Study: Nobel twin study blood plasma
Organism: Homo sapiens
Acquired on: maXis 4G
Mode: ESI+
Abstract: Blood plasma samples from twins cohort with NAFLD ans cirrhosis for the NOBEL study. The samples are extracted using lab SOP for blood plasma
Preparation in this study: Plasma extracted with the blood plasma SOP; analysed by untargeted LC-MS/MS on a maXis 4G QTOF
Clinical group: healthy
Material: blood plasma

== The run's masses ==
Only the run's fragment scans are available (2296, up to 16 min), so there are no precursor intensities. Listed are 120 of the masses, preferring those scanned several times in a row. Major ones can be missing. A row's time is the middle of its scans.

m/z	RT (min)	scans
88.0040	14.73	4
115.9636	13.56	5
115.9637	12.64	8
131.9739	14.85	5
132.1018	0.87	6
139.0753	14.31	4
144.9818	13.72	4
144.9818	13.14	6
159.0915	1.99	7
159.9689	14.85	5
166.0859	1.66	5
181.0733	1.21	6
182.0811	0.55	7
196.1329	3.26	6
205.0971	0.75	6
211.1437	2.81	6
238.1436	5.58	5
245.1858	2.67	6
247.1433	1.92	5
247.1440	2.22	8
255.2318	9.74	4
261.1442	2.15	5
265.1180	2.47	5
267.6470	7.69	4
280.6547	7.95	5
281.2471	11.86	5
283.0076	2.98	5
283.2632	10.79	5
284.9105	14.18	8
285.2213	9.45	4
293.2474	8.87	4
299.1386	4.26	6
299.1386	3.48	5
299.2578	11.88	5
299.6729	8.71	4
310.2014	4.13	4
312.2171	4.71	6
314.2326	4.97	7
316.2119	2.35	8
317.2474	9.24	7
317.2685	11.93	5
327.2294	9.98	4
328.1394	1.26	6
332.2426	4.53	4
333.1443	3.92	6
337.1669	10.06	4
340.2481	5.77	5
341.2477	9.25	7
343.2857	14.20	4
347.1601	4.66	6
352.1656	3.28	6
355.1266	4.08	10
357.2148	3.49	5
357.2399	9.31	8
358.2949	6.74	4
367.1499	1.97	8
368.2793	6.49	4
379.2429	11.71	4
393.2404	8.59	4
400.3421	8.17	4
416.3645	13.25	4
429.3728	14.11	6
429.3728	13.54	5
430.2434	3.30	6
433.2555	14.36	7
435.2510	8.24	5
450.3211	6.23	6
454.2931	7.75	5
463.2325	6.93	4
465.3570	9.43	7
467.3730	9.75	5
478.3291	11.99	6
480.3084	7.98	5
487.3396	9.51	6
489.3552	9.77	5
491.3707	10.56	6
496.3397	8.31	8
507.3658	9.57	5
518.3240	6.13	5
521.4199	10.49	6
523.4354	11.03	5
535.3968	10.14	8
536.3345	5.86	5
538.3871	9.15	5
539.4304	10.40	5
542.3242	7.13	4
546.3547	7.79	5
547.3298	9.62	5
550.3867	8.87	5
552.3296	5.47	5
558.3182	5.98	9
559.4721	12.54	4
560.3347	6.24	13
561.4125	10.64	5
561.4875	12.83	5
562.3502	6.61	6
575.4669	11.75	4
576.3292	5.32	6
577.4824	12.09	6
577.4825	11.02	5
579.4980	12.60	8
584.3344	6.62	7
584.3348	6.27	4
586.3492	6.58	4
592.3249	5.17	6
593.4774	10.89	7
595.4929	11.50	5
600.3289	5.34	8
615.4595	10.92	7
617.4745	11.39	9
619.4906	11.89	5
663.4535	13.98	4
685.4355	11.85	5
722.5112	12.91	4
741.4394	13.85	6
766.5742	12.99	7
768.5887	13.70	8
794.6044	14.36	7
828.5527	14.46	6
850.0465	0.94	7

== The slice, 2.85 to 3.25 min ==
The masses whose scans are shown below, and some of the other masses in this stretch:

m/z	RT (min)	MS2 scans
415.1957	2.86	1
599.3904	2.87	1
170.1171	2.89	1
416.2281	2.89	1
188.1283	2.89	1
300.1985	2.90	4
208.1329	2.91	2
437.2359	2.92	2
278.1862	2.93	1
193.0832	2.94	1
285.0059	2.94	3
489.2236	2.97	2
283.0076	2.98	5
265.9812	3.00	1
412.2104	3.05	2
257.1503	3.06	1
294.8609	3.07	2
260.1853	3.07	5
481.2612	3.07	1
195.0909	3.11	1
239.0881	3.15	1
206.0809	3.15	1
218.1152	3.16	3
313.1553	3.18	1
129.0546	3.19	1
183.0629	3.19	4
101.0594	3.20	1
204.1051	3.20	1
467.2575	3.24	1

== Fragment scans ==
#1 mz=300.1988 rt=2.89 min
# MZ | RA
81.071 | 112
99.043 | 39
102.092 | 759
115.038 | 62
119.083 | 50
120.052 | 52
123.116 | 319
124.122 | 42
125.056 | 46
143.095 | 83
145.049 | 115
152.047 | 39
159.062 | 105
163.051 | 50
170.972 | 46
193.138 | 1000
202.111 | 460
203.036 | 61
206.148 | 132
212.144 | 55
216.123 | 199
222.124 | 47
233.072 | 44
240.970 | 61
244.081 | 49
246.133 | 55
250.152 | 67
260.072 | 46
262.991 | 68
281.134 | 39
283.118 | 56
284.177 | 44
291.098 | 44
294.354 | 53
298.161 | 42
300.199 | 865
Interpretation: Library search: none. No confident formula. By mass alone: 102.092 C5H12NO+.

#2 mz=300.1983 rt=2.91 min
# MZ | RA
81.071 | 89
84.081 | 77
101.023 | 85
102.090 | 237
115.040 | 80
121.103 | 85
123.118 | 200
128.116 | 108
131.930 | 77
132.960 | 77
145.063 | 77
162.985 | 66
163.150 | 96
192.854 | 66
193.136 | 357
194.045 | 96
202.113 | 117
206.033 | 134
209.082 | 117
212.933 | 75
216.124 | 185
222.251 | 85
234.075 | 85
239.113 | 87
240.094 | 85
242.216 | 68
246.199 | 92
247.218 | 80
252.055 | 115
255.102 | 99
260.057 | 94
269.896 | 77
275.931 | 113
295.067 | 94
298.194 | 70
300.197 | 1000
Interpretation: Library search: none. No confident formula. By mass alone: 84.081 C5H10N+. Often a marker: 84.081 (lysine or pipecolate immonium); isomers are possible.

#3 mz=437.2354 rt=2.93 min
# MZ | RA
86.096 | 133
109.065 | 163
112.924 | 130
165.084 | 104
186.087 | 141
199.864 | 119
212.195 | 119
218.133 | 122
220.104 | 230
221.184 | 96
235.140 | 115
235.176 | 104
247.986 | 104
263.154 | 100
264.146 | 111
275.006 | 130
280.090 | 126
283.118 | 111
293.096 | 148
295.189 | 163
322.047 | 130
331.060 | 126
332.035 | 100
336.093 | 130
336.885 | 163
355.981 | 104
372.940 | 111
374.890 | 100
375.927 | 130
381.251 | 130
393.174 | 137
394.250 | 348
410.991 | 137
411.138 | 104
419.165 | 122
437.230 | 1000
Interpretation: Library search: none. No confident formula. By mass alone: 109.065 C7H9O+, 86.096 C5H12N+. Often a marker: 86.096 (leucine or isoleucine immonium); isomers are possible.

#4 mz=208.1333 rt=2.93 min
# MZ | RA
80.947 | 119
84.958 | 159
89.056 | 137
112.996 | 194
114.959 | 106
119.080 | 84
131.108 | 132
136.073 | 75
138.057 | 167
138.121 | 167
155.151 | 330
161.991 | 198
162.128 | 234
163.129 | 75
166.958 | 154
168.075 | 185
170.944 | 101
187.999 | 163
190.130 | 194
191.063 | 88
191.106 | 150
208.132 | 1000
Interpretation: Best ion formula, uncertain: C12H18NO2+. Much of the strong signal is not assigned to this ion.

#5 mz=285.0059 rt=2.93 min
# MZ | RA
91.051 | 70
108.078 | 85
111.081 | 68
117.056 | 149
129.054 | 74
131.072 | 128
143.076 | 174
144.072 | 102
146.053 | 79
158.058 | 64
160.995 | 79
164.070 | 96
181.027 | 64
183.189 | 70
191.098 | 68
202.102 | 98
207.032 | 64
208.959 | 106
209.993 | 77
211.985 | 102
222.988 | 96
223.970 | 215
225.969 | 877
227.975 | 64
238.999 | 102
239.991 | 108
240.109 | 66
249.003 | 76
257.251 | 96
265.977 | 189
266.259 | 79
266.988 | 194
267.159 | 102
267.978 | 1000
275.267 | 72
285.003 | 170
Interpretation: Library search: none. No confident formula. Neutral losses: CH2O2 to 238.999.

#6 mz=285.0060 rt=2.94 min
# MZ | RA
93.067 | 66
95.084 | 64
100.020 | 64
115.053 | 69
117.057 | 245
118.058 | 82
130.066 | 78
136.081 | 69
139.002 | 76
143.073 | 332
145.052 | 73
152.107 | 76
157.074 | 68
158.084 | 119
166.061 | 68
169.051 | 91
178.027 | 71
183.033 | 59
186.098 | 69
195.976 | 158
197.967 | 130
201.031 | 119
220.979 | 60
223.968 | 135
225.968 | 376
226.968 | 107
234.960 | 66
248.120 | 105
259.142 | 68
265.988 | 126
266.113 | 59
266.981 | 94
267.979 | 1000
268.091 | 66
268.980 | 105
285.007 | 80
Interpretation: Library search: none. No confident formula. Neutral losses: NH3 to 267.979.

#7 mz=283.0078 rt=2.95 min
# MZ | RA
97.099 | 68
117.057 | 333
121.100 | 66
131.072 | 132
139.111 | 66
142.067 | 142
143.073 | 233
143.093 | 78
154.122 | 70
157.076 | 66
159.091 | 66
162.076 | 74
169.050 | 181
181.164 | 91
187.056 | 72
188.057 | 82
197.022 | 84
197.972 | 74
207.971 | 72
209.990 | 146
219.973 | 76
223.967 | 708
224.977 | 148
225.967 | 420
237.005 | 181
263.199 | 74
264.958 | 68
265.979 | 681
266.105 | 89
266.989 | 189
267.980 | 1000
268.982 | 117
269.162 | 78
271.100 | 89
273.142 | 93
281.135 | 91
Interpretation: Best ion formula, uncertain: C11H12BrN2O2+. This scan alone may not settle the call.

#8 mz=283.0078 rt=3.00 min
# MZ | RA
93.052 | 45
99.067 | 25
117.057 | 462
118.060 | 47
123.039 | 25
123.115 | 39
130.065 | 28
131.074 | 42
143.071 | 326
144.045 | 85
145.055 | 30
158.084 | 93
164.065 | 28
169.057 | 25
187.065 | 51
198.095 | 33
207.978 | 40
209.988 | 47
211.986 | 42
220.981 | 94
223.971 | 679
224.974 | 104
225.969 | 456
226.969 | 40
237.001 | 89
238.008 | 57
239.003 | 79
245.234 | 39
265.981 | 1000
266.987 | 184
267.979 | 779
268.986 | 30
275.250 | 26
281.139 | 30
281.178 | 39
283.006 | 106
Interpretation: Likely formula C11H11BrN2O2 ([M+H]+, ion C11H12BrN2O2+). Estimated probability 0.97. Likely class: Indoles and derivatives.
Fragment ions: 117.057 C8H7N+• | 144.045 C9H6NO+ | 223.971 C9H7BrNO+ (loss of C2H5NO) | 237.001 C10H10BrN2+ (loss of CH2O2) | 265.981 C11H9BrNO2+ (loss of NH3) | 266.987 C11H10BrNO2+• | 283.006 C11H12BrN2O2+ (precursor)
Ranked candidates for C11H11BrN2O2 [M+H]+: 2-amino-3-(6-bromo-1H-indol-3-yl)propanoic acid, NC(Cc1c[nH]c2cc(Br)ccc12)C(=O)O 0.28 | 5-Bromo-tryptophan, NC(Cc1c[nH]c2ccc(Br)cc12)C(=O)O 0.23 | something else 0.49

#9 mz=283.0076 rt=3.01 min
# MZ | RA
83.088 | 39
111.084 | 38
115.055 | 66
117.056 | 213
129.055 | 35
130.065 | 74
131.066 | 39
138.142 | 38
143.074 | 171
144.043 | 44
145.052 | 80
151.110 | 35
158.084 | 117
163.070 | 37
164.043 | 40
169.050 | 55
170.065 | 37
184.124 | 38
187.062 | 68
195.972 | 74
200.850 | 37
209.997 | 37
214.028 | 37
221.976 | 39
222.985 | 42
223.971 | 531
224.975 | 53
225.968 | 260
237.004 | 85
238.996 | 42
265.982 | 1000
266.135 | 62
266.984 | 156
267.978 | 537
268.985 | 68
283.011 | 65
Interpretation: Best ion formula, uncertain: C11H12BrN2O2+. This scan alone may not settle the call.

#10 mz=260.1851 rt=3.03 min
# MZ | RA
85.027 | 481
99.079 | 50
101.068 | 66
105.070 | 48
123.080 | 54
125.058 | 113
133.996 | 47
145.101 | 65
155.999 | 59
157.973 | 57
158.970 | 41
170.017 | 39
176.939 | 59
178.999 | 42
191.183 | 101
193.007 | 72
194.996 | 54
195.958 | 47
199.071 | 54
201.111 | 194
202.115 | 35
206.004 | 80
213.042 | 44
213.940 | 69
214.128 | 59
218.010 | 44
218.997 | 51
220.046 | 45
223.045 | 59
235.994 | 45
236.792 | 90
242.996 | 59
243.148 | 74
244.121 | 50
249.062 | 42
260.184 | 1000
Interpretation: Best ion formula, uncertain: C13H26NO4+.

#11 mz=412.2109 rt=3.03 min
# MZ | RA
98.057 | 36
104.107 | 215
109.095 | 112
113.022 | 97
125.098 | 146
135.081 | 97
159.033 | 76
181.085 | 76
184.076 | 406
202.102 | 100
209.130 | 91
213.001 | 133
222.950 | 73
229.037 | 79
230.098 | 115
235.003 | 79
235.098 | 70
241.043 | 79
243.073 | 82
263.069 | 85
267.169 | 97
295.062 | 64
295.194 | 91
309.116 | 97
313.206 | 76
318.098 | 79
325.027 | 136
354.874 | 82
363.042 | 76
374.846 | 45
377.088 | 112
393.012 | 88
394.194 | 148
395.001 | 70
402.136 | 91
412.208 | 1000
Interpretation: Best ion formula, uncertain: C17H35NO8P+. This scan alone may not settle the call.

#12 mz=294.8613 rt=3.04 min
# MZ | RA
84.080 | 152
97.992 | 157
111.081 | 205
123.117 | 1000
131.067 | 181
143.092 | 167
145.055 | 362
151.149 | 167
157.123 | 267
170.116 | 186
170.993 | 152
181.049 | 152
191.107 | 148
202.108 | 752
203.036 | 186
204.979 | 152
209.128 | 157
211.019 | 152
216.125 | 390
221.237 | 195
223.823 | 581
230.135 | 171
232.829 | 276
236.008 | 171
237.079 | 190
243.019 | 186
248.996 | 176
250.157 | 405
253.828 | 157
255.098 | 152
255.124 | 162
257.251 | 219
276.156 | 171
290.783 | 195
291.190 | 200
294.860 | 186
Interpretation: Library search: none. No confident formula. By mass alone: 84.080 C5H10N+. Often a marker: 84.080 (lysine or pipecolate immonium); isomers are possible.

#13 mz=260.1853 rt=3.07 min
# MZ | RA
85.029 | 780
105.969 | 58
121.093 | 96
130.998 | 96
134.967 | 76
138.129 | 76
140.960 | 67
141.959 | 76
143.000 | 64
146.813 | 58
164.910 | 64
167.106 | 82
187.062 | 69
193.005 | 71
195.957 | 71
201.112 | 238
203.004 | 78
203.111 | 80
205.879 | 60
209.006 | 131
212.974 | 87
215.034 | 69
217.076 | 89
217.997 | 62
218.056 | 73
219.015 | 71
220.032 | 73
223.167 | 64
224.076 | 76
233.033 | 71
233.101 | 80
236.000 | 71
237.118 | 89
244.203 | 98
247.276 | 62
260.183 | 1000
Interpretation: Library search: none. No confident formula. Neutral losses: C3H9N to 201.112.

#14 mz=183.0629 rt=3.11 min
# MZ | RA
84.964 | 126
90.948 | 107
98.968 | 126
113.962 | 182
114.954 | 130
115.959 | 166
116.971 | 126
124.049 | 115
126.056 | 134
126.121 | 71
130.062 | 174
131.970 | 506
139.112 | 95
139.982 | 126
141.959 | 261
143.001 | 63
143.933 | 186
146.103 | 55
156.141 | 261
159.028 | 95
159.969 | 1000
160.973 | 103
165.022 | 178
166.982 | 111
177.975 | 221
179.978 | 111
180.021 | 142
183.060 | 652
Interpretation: Reads as inorganic or metal-containing ion. This scan alone may not settle the call. Estimated probability 0.78.

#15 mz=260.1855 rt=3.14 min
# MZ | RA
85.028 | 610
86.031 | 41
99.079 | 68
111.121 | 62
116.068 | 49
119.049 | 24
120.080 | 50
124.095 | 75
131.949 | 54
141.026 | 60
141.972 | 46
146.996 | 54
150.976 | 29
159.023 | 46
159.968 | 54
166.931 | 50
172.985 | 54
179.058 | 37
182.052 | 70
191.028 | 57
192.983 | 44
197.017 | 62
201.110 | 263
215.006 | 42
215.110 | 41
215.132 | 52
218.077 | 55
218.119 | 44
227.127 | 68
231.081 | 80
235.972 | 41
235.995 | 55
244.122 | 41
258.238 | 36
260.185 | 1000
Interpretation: Ion formula C13H26NO4+; adduct and structure open.

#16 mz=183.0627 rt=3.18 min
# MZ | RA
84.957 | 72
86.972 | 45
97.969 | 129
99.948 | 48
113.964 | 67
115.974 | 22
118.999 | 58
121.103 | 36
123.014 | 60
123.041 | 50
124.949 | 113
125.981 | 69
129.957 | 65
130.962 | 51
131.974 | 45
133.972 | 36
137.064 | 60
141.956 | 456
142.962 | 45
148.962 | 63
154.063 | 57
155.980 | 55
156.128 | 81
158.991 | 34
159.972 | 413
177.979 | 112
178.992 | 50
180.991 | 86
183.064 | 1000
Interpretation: Reads as inorganic or metal-containing ion. This scan alone may not settle the call. Estimated probability 0.78.

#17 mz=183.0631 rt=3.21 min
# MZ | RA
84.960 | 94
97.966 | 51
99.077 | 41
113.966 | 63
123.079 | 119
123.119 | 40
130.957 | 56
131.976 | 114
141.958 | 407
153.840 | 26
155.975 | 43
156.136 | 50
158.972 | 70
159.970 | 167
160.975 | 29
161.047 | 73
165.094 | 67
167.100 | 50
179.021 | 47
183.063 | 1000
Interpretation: Reads as inorganic or metal-containing ion. This scan alone may not settle the call. Estimated probability 0.64.

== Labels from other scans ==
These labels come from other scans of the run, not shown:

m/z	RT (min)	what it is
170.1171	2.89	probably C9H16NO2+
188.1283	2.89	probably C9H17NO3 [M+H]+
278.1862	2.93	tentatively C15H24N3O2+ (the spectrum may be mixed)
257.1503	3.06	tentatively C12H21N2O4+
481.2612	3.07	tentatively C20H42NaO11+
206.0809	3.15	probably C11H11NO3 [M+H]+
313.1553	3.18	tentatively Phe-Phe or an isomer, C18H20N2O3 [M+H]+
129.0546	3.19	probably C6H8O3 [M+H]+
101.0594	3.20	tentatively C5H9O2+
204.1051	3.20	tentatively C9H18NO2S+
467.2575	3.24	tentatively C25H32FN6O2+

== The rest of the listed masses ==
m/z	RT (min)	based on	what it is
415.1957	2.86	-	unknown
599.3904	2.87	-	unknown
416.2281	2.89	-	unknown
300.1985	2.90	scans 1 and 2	unknown
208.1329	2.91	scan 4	tentatively C12H18NO2+ (the spectrum may be mixed)
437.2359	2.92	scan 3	unknown
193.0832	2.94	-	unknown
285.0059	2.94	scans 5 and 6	unknown
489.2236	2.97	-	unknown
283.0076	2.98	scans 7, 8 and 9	probably C11H11BrN2O2 [M+H]+
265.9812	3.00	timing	probably [M+H-NH3]+ of the molecule that gives 283.0076 (C11H11BrN2O2)
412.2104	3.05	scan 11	tentatively C17H35NO8P+
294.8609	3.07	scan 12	unknown
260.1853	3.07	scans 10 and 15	tentatively C13H26NO4+
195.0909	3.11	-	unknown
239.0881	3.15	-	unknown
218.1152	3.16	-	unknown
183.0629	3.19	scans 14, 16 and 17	probably an inorganic or metal-containing ion

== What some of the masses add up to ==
- At 2.98 min, 2 masses probably come from one molecule, C11H11BrN2O2: 283.0076 [M+H]+ and 265.9812 [M+H-NH3]+.